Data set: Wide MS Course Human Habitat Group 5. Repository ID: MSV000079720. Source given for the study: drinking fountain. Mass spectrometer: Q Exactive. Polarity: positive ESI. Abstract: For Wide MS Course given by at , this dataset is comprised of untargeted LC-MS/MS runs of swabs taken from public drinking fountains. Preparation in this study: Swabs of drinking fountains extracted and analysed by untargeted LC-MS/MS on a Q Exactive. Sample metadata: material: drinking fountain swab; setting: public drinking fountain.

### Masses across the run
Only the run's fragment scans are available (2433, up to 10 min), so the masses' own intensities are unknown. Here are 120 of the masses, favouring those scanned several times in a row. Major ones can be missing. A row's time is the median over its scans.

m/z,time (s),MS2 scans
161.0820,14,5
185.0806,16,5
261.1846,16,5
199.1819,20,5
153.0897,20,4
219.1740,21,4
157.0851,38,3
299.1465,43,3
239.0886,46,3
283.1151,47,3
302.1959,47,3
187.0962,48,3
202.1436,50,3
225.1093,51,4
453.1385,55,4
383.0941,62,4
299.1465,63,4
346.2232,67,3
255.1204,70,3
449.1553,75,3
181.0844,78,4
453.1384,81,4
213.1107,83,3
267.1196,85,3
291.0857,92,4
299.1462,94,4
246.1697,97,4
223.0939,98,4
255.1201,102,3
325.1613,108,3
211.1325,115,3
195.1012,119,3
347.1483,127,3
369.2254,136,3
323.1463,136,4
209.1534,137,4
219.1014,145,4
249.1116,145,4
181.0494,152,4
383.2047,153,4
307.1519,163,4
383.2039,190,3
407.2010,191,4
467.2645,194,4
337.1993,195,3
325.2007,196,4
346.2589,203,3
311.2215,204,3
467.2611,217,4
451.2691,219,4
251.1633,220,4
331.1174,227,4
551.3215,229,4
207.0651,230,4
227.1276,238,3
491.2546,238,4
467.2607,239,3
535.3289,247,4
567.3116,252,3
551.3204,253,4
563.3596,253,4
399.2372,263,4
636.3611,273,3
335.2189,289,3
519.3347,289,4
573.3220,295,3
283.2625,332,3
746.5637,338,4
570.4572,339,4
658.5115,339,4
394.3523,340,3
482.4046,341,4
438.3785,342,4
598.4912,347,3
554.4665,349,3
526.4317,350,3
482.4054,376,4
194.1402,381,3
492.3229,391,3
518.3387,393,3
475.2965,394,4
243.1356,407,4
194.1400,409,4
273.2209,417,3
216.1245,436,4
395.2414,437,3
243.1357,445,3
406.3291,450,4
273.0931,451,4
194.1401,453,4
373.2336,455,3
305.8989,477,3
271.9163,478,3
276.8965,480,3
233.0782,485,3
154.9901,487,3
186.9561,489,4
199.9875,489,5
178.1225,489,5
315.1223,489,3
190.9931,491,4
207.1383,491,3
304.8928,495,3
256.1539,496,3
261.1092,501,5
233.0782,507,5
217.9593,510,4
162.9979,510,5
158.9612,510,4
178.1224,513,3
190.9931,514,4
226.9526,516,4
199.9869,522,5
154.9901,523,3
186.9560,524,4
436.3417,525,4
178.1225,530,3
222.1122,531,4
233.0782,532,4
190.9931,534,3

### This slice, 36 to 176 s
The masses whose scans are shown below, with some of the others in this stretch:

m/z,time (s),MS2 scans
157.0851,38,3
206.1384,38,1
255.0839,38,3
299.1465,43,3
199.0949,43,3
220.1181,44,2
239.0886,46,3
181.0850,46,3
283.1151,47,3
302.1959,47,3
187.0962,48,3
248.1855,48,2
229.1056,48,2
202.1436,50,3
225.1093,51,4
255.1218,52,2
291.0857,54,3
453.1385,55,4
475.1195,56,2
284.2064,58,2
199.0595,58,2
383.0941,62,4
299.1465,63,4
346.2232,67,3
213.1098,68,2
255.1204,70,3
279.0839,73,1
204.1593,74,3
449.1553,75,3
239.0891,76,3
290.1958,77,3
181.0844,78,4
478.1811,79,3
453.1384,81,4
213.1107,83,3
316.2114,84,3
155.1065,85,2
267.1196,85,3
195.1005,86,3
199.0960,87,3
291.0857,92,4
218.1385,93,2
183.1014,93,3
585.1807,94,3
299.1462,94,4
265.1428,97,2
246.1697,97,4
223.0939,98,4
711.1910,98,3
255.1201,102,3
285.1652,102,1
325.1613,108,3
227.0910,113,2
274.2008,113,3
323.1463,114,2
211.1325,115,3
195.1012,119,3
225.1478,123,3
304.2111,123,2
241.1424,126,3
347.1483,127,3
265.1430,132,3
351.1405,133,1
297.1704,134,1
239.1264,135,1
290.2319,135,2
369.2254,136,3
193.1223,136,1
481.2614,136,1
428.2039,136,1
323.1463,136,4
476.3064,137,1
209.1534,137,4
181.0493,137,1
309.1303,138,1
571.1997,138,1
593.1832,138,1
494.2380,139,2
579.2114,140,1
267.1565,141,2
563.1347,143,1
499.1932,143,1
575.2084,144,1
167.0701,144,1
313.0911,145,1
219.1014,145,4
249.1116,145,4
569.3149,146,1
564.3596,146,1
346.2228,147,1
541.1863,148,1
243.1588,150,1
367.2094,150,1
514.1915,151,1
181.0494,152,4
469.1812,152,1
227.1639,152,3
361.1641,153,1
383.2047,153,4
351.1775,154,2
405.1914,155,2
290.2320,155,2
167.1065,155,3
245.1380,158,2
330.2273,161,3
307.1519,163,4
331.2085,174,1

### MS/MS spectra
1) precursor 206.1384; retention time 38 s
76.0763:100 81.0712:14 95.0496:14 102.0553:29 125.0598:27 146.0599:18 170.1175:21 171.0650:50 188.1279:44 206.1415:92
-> Precursor loses H2O to 188.1279, 2 H2O to 170.1175. Small ions: 102.0553 C4H8NO2+, 76.0763 C3H10NO+.

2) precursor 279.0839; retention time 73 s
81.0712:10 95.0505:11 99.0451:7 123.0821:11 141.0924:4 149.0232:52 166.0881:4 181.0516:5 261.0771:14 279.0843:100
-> Best ion formula, uncertain: C12H16NaO6+. A better scan would help confirm this.

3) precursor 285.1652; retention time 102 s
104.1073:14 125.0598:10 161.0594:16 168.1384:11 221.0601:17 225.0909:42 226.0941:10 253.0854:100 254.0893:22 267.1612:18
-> Small ions: 168.1384 C10H18NO+, 125.0598 C7H9O2+, 104.1073 C5H14NO+.

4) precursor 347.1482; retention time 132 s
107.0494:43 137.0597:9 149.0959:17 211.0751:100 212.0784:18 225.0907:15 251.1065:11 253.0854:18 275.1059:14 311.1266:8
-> Tentatively Oc1ccc2cc1-c1cc(ccc1O)CC(O)C(O)CC(O)C(O)C2 or a related isomer (C19H22O6, [M+H]+). Estimated probability 0.51.
Peaks:
- 311.1266 C19H19O4+ (2 H2O lost)
- 275.1059 C19H15O2+
- 253.0854 C16H13O3+
- 251.1065 C17H15O2+
- 225.0907 C15H13O2+ (C4H10O4 lost)
- 211.0751 C14H11O2+ (C5H12O4 lost)
- 137.0597 C8H9O2+
- 107.0494 C7H7O+
Possible structures for C19H22O6 [M+H]+ (probability):
- Oc1ccc2cc1-c1cc(ccc1O)CC(O)C(O)CC(O)C(O)C2: 0.35
- Oc1ccc2cc1-c1cc(ccc1O)CC(O)C(O)C(O)CC(O)C2: 0.10
- other: 0.55

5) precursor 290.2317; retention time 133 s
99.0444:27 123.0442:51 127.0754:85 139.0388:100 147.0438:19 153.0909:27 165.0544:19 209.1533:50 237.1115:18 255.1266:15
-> Best ion formula, uncertain: C15H32NO4+. A better scan would help confirm this. Estimated probability 0.68.
Peaks:
- 209.1533 C13H21O2+
- 153.0909 C9H13O2+
- 127.0754 C7H11O2+
- 123.0442 C7H7O2+
- 99.0444 C5H7O2+

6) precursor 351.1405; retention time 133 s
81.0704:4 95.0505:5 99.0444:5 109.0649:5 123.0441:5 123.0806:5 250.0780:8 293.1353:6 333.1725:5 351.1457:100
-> Small ions: 123.0441 C7H7O2+, 109.0649 C7H9O+, 99.0444 C5H7O2+, 81.0704 C6H9+.

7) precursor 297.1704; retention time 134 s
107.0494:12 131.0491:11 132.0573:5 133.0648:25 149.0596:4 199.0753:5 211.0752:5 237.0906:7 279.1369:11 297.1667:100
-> Small ions: 107.0494 C7H7O+. Formula candidates: C17H21N4O+ 0.44.

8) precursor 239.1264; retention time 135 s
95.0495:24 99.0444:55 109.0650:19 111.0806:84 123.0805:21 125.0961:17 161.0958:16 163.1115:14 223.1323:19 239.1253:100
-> Small ions: 111.0806 C7H11O+, 109.0650 C7H9O+, 99.0444 C5H7O2+, 95.0495 C6H7O+.

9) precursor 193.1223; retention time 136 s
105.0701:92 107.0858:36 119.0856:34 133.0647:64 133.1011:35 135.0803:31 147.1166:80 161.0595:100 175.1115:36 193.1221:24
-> Precursor loses H2O to 175.1115, CH2O2 to 147.1166, C2H4O2 to 133.1011. Small ions: 147.1166 C11H15+, 133.1011 C10H13+, 119.0856 C9H11+, 107.0858 C8H11+, 105.0701 C8H9+.

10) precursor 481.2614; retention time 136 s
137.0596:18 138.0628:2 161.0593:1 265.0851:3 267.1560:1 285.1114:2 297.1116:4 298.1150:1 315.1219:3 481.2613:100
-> Likely decaethylene glycol, OCCOCCOCCOCCOCCOCCOCCOCCOCCOCCO (C20H42O11, [M+Na]+). Estimated probability 0.78. Likely class: Organooxygen compounds. Another ion of the same compound would help confirm this.
Peaks:
- 481.2613 C20H42NaO11+ (precursor)
- 161.0593 C10H9O2+
- 137.0596 C8H9O2+

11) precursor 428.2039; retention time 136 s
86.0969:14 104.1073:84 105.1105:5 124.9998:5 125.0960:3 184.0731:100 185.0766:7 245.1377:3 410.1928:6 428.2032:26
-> Probably LPC 9:1;O2, C17H34NO9P, as [M+H]+. Estimated probability 0.78.
Peaks:
- 428.2032 C17H35NO9P+ (precursor)
- 410.1928 C17H33NO8P+ (H2O lost)
- 184.0731 C5H15NO4P+
- 124.9998 C2H6O4P+
- 104.1073 C5H14NO+
- 86.0969 C5H12N+

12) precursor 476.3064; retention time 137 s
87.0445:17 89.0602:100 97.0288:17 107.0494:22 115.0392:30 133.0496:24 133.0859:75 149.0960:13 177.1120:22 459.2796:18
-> Appears at about the same time as scan 10, and the two masses fit one molecule, C20H42O11, as [M+Na]+ there and [M+NH4]+ here. Likely decaethylene glycol, OCCOCCOCCOCCOCCOCCOCCOCCOCCOCCO (C20H42O11, [M+NH4]+). Estimated probability 0.84. Likely class: Organooxygen compounds.
Peaks:
- 459.2796 C20H43O11+ (NH3 lost)
- 177.1120 C8H17O4+ from *CCOCCOCCOCCO
- 133.0859 C6H13O3+ from *CCOCCOCCO
- 133.0496 C5H9O4+
- 115.0392 C5H7O3+
- 107.0494 C7H7O+
- 97.0288 C5H5O2+
- 89.0602 C4H9O2+ from *CCOCCO
- 87.0445 C4H7O2+
Possible structures for C20H42O11 [M+NH4]+ (probability):
- decaethylene glycol, OCCOCCOCCOCCOCCOCCOCCOCCOCCOCCO: 0.84
- other: 0.16

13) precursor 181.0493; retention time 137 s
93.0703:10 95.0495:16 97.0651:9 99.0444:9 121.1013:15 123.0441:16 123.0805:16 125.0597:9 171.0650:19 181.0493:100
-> Composition C9H9O4+; not identified further.

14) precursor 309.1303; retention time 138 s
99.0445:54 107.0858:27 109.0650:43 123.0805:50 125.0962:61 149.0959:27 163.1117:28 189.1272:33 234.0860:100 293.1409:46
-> Small ions: 163.1117 C11H15O+, 109.0650 C7H9O+, 107.0858 C8H11+, 99.0445 C5H7O2+. Formula candidates: C14H20F3O4+ 0.18; C14H22NaO6+ 0.08.

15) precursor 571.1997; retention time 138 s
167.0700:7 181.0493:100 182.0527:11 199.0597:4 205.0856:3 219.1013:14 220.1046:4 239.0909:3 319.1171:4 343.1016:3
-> C26H35O14+; most likely C26H34O14 as [M+H]+. No structure assigned. Estimated probability 0.88.
Peaks:
- 319.1171 C17H19O6+
- 219.1013 C13H15O3+
- 181.0493 C9H9O4+
- 167.0700 C9H11O3+

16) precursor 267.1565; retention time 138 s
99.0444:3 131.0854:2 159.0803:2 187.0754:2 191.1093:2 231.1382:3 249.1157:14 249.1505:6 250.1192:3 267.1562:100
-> Best ion formula, uncertain: C13H24NaO4+. This spectrum alone may not be enough to confirm it.

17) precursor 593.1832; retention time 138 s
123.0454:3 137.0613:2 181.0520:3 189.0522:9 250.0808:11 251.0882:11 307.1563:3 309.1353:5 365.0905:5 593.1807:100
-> Comes out with scan 15, and together they fit one molecule, C26H34O14, as [M+H]+ there and [M+Na]+ here. That would make the ion C26H34NaO14+.

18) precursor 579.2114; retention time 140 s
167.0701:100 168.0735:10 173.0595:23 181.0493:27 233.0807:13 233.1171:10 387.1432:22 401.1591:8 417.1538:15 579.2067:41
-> Formula candidates: C34H31N2O7+ 0.18.

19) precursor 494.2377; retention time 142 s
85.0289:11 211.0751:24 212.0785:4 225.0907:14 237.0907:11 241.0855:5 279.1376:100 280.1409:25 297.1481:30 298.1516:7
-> C25H36NO9+; most likely C25H32O9 as [M+NH4]+. No structure assigned.

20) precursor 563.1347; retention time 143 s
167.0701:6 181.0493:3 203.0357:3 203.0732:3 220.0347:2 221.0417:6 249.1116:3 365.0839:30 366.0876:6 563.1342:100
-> Tentatively COc1cc(C(=O)OCC2OC(Oc3c(OC)cc(C(=O)O)cc3OC)C(O)C(O)C2O)cc(OC)c1O or a related isomer (C24H28O14, [M+Na]+). Estimated probability 0.52.
Peaks:
- 563.1342 C24H28NaO14+ (precursor)
- 365.0839 C15H18NaO9+ (C9H10O5 lost)
- 249.1116 C14H17O4+
- 221.0417 C9H10NaO5+
- 181.0493 C9H9O4+
- 167.0701 C9H11O3+
Possible structures for C24H28O14 [M+Na]+ (probability):
- COc1cc(C(=O)OCC2OC(Oc3c(OC)cc(C(=O)O)cc3OC)C(O)C(O)C2O)cc(OC)c1O: 0.38
- COc1cc(C(=O)OCC2OC(OC(=O)c3cc(OC)c(O)c(OC)c3)C(O)C(O)C2O)cc(OC)c1O: 0.21
- other: 0.41

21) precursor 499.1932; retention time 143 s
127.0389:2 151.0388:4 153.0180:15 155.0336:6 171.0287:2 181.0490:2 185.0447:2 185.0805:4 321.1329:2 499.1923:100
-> Elutes with scan 19, and together they fit one molecule, C25H32O9, as [M+NH4]+ there and [M+Na]+ here. The ion is then C25H32NaO9+.
Peaks:
- 499.1923 C25H32NaO9+ (precursor)
- 321.1329 C17H21O6+ (C8H11NaO3 lost)
- 185.0805 C9H13O4+
- 185.0447 C8H9O5+
- 181.0490 C9H9O4+
- 171.0287 C7H7O5+
- 155.0336 C7H7O4+
- 153.0180 C7H5O4+
- 151.0388 C8H7O3+
- 127.0389 C6H7O3+

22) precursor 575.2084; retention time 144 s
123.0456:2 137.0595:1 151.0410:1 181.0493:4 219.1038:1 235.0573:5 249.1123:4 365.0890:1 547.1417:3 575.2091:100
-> C27H36NaO12+; most likely C27H36O12 as [M+Na]+. No structure assigned. A better scan would help confirm this. Estimated probability 0.87.
Peaks:
- 575.2091 C27H36NaO12+ (precursor)
- 249.1123 C14H17O4+
- 235.0573 C10H12NaO5+
- 181.0493 C9H9O4+
- 137.0595 C8H9O2+
Possible structures for C27H36O12 [M+Na]+ (probability):
- Lyoniside, COc1cc(C2c3c(cc(OC)c(O)c3OC)CC(CO)C2COC2OCC(O)C(O)C2O)cc(OC)c1O: 0.08
- COc1cc(C2c3c(cc(OC)c(O)c3OC)CC(CO)C2COC2OC(CO)C(O)C(O)C2O)ccc1O: 0.03
- other: 0.89

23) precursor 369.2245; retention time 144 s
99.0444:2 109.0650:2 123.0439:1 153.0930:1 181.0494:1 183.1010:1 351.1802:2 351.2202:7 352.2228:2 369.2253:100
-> Best ion formula, uncertain: C18H34NaO6+. A better scan would help confirm this. Estimated probability 0.79.
Peaks:
- 369.2253 C18H34NaO6+ (precursor)
- 183.1010 C10H15O3+
- 123.0439 C7H7O2+
- 109.0650 C7H9O+
- 99.0444 C5H7O2+

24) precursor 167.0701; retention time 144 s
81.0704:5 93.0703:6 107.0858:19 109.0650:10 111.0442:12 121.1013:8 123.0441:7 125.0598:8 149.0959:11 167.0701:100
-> C9H11O3+; most likely C9H10O3 as [M+H]+. No structure assigned. Estimated probability 0.82.
Peaks:
- 167.0701 C9H11O3+ (precursor)
- 125.0598 C7H9O2+ (C2H2O lost)
- 123.0441 C7H7O2+ (C2H4O lost)
- 111.0442 C6H7O2+ (C3H4O lost)
- 109.0650 C7H9O+ (C2H2O2 lost)
- 93.0703 C7H9+ (C2H2O3 lost)
- 81.0704 C6H9+ (C3H2O3 lost)

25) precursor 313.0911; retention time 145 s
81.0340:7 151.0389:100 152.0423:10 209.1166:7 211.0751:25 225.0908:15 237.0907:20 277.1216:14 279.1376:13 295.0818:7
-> Best ion formula, uncertain: C14H17O8+. Estimated probability 0.88.
Peaks:
- 295.0818 C14H15O7+ (H2O lost)
- 151.0389 C8H7O3+ (C6H10O5 lost)
- 81.0340 C5H5O+

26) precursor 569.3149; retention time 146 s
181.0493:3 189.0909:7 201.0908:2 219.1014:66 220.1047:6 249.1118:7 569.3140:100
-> [M+Na]+ of C24H50O13; best candidate, uncertain: dodecaethylene glycol, OCCOCCOCCOCCOCCOCCOCCOCCOCCOCCOCCOCCO. Another ion of the same compound would help confirm this. Estimated probability 0.68.
Peaks:
- 569.3140 C24H50NaO13+ (precursor)
- 249.1118 C14H17O4+
- 219.1014 C13H15O3+
- 189.0909 C12H13O2+
- 181.0493 C9H9O4+

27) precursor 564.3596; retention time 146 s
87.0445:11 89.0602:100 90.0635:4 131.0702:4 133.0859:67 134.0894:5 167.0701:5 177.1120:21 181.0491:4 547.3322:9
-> Appears at about the same time as scan 26, and the two masses fit one molecule, C24H50O13, as [M+Na]+ there and [M+NH4]+ here. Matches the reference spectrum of dodecaethylene glycol. Formula C24H50O13, ion [M+NH4]+, structure OCCOCCOCCOCCOCCOCCOCCOCCOCCOCCOCCOCCO. (Organic oxygen compounds / Organooxygen compounds).
Peaks:
- 547.3322 C24H51O13+ (NH3 lost)
- 177.1120 C8H17O4+ from *CCOCCOCCOCCO
- 133.0859 C6H13O3+ from *CCOCCOCCO
- 131.0702 C6H11O3+
- 89.0602 C4H9O2+ from *CCOCCO
- 87.0445 C4H7O2+

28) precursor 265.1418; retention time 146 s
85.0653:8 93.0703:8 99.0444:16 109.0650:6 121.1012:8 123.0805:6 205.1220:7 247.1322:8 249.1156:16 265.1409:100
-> Best ion formula, uncertain: C13H22NaO4+. Another ion of the same compound would help confirm this. Estimated probability 0.55.
Peaks:
- 265.1409 C13H22NaO4+ (precursor)
- 205.1220 C13H17O2+
- 109.0650 C7H9O+ (C6H13NaO3 lost)
- 99.0444 C5H7O2+ (C8H15NaO2 lost)
- 93.0703 C7H9+ (C6H13NaO4 lost)
- 85.0653 C5H9O+ (C8H13NaO3 lost)

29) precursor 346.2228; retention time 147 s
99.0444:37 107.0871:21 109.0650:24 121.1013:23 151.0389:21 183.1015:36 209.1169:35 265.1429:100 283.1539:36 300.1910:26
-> Best ion formula, uncertain: C17H32NO6+. This spectrum alone may not be enough to confirm it. Estimated probability 0.60.
Peaks:
- 283.1539 C15H23O5+
- 265.1429 C15H21O4+
- 183.1015 C10H15O3+ (C7H17NO3 lost)
- 151.0389 C8H7O3+
- 109.0650 C7H9O+
- 99.0444 C5H7O2+

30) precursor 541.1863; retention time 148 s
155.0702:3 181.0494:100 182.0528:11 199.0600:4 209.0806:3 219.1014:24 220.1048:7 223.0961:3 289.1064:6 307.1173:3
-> Formula candidates: C20H33N2O15+ 0.63. Assuming C20H33N2O15+: assigned product ions: 289.1064 C16H17O5+, 219.1014 C13H15O3+, 199.0600 C9H11O5+, 181.0494 C9H9O4+.

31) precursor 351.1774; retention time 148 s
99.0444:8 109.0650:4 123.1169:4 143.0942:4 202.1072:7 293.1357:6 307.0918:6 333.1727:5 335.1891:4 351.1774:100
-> Small ions: 123.1169 C9H15+, 109.0650 C7H9O+, 99.0444 C5H7O2+.

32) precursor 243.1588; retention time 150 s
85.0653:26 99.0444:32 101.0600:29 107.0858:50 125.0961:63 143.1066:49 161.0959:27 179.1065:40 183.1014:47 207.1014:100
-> C13H23O4+; most likely C13H22O4 as [M+H]+. No structure assigned. Estimated probability 0.90.
Peaks:
- 183.1014 C10H15O3+ (C3H8O lost)
- 179.1065 C11H15O2+
- 161.0959 C11H13O+
- 143.1066 C8H15O2+ (C5H8O2 lost)
- 107.0858 C8H11+ (C5H12O4 lost)
- 101.0600 C5H9O2+ (C8H14O2 lost)
- 99.0444 C5H7O2+ (C8H16O2 lost)
- 85.0653 C5H9O+ (C8H14O3 lost)

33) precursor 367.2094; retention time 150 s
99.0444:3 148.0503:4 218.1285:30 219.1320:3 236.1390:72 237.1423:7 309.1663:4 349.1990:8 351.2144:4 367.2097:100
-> Tentatively delta14-9-PhytoF, CCC(O)C=CC(O)C1CC(O)C(CCCCCCCC(=O)O)O1 or a related isomer (C18H32O6, [M+Na]+). Estimated probability 0.56.
Peaks:
- 367.2097 C18H32NaO6+ (precursor)
- 349.1990 C18H30NaO5+ (H2O lost)
- 309.1663 C15H26NaO5+ (C3H6O lost)
Possible structures for C18H32O6 [M+Na]+ (probability):
- delta14-9-PhytoF, CCC(O)C=CC(O)C1CC(O)C(CCCCCCCC(=O)O)O1: 0.14
- delta10-13-PhytoF, CCC1OC(C(O)C=CC(O)CCCCCCCC(=O)O)CC1O: 0.06
- delta14-10-PhytoF, CCC(O)C=CC1OC(C(O)CCCCCCCC(=O)O)CC1O: 0.06
- FA 18:2+4O, CCC(O)C1CC(O)C(C=CC(O)CCCCCCCC(=O)O)O1: 0.06
- CCC(O)C1CC(O)C(CC=CCC(O)CCCCCC(=O)O)O1: 0.05
- other: 0.63

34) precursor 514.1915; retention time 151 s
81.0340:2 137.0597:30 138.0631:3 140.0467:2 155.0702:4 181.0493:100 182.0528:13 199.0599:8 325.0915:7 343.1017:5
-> Tentatively COc1cc(CO)ccc1OC1OC(COC(=O)c2cc(OC)c(O)c(OC)c2)C(O)C(O)C1O or a related isomer (C23H28O12, [M+NH4]+). Estimated probability 0.58. Likely class: Tannins.
Peaks:
- 343.1017 C15H19O9+ (C8H13NO3 lost)
- 325.0915 C15H17O8+ (C8H15NO4 lost)
- 199.0599 C9H11O5+
- 181.0493 C9H9O4+
- 137.0597 C8H9O2+

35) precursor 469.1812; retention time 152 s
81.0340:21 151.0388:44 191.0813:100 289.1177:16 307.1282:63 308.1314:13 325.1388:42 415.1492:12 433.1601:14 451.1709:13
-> Precursor loses H2O to 451.1709, 2 H2O to 433.1601, C6H10O5 to 307.1282, C6H12O6 to 289.1177. Small ions: 81.0340 C5H5O+. Formula candidates: C22H33N2O5S2+ 0.24.

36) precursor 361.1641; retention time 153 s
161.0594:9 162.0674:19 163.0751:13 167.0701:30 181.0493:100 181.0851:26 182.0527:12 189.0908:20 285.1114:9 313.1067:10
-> C20H25O6+; most likely C20H24O6 as [M+H]+. No structure assigned. Estimated probability 0.73.
Peaks:
- 313.1067 C18H17O5+
- 285.1114 C17H17O4+ (C3H8O2 lost)
- 189.0908 C12H13O2+ (C8H12O4 lost)
- 181.0851 C10H13O3+ (C10H12O3 lost)
- 181.0493 C9H9O4+ (C11H16O2 lost)
- 167.0701 C9H11O3+ (C11H14O3 lost)
- 163.0751 C10H11O2+ (C10H14O4 lost)
- 162.0674 C10H10O2+•
- 161.0594 C10H9O2+

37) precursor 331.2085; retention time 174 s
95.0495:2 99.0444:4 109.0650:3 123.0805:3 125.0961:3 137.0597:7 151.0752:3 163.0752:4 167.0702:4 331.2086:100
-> Best ion formula, uncertain: C15H32NaO6+. Another ion of the same compound would help confirm this. Estimated probability 0.64.
Peaks:
- 331.2086 C15H32NaO6+ (precursor)
- 151.0752 C9H11O2+
- 137.0597 C8H9O2+
- 109.0650 C7H9O+
- 99.0444 C5H7O2+
- 95.0495 C6H7O+

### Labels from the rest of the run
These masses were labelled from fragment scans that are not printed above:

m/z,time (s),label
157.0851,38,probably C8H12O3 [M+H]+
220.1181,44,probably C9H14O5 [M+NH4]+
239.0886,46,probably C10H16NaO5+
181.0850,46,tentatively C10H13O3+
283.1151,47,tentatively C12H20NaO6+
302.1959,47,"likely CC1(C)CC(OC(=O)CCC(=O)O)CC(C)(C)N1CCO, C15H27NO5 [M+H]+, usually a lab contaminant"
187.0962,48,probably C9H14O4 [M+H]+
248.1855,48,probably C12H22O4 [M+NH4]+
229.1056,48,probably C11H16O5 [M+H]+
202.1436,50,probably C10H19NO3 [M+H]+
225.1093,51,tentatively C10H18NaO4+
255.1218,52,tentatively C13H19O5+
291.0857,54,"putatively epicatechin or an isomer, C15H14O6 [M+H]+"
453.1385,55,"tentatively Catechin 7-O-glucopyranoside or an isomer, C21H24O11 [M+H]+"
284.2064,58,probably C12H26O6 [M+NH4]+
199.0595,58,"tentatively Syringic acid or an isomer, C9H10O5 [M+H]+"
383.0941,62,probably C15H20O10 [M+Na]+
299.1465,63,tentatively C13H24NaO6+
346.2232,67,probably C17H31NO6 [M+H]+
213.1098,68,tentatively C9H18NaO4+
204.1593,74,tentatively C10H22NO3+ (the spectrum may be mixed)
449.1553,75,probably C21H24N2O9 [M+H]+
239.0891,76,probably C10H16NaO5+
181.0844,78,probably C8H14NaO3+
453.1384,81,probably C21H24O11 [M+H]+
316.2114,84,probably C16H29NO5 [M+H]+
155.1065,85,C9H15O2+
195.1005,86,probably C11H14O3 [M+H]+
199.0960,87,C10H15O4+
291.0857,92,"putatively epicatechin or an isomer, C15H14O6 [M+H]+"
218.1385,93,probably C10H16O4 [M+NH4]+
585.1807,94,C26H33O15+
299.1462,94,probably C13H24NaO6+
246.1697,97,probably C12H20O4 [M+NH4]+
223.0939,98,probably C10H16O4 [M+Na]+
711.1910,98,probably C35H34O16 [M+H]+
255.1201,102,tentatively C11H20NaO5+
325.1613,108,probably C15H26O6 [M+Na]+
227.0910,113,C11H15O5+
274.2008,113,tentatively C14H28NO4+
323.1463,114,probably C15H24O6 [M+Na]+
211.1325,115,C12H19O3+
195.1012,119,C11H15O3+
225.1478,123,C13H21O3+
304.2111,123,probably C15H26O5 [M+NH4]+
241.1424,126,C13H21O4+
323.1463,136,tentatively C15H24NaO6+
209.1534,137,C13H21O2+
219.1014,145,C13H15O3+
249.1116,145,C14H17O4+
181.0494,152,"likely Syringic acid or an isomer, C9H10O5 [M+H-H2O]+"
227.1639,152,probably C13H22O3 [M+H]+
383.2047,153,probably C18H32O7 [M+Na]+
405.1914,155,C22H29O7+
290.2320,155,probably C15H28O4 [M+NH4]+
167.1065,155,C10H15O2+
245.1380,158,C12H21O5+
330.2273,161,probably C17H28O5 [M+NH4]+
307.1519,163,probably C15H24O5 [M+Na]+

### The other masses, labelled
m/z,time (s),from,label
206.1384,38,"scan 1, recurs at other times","unknown (perhaps background, or a peak's tail)"
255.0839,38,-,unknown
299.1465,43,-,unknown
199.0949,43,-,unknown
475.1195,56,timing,probably [M+Na]+ of the molecule that gives 453.1385 (tentatively Catechin 7-O-glucopyranoside or an isomer)
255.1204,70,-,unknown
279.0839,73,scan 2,tentatively C12H16NaO6+
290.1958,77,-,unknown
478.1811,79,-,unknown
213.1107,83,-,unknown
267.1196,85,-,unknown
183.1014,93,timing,probably [M+H-H2O]+ of the molecule that gives 218.1385 (C10H16O4)
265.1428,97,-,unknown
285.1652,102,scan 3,unknown
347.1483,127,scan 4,"tentatively Oc1ccc2cc1-c1cc(ccc1O)CC(O)C(O)CC(O)C(O)C2 or an isomer, C19H22O6 [M+H]+"
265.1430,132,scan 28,tentatively C13H22NaO4+
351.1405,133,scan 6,unknown
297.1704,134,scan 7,unknown
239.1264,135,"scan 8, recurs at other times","unknown (perhaps background, or a peak's tail)"
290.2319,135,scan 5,tentatively C15H32NO4+
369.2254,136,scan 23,tentatively C18H34NaO6+
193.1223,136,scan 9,unknown
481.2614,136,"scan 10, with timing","probably [M+Na]+ of the molecule that gives 476.3064 (likely decaethylene glycol), usually a lab contaminant"
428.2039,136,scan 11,"likely LPC 9:1;O2, C17H34NO9P [M+H]+"
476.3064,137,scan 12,"likely decaethylene glycol, C20H42O11 [M+NH4]+, usually a lab contaminant"
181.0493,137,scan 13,probably C9H9O4+
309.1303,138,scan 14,unknown
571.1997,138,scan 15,probably C26H34O14 [M+H]+
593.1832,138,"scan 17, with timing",probably [M+Na]+ of the molecule that gives 571.1997 (C26H34O14)
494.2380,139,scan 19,probably C25H32O9 [M+NH4]+
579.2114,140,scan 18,unknown
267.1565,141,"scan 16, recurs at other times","tentatively C13H24NaO4+ (perhaps background, or a peak's tail)"
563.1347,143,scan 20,"tentatively COc1cc(C(=O)OCC2OC(Oc3c(OC)cc(C(=O)O)cc3OC)C(O)C(O)C2O)cc(OC)c1O or an isomer, C24H28O14 [M+Na]+"
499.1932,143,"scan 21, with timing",probably [M+Na]+ of the molecule that gives 494.2380 (C25H32O9)
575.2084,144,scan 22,probably C27H36O12 [M+Na]+
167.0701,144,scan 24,probably C9H10O3 [M+H]+
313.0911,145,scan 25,tentatively C14H17O8+
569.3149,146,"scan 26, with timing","probably [M+Na]+ of the molecule that gives 564.3596 (putatively dodecaethylene glycol), usually a lab contaminant"
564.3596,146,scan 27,"putatively dodecaethylene glycol, C24H50O13 [M+NH4]+, usually a lab contaminant"
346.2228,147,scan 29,tentatively C17H32NO6+
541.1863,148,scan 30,unknown
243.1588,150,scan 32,probably C13H22O4 [M+H]+
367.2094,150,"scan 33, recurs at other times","tentatively delta14-9-PhytoF or an isomer, C18H32O6 [M+Na]+ (perhaps background, or a peak's tail)"
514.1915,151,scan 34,"tentatively COc1cc(CO)ccc1OC1OC(COC(=O)c2cc(OC)c(O)c(OC)c2)C(O)C(O)C1O or an isomer, C23H28O12 [M+NH4]+"
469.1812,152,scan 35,unknown
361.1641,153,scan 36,probably C20H24O6 [M+H]+
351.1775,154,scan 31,unknown
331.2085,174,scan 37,tentatively C15H32NaO6+

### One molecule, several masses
- At 55 s, 2 masses probably come from one molecule, tentatively Catechin 7-O-glucopyranoside or an isomer (C21H24O11): 453.1385 [M+H]+ and 475.1195 [M+Na]+.
- At 93 s, 2 masses probably come from one molecule, C10H16O4: 218.1385 [M+NH4]+ and 183.1014 [M+H-H2O]+.
- At 137 s, 2 masses probably come from one molecule, likely decaethylene glycol (C20H42O11), usually a lab contaminant: 476.3064 [M+NH4]+ and 481.2614 [M+Na]+.
- At 138 s, 2 masses probably come from one molecule, C26H34O14: 571.1997 [M+H]+ and 593.1832 [M+Na]+.
- At 139 s, 2 masses probably come from one molecule, C25H32O9: 494.2380 [M+NH4]+ and 499.1932 [M+Na]+.
- At 146 s, 2 masses probably come from one molecule, putatively dodecaethylene glycol (C24H50O13), usually a lab contaminant: 564.3596 [M+NH4]+ and 569.3149 [M+Na]+.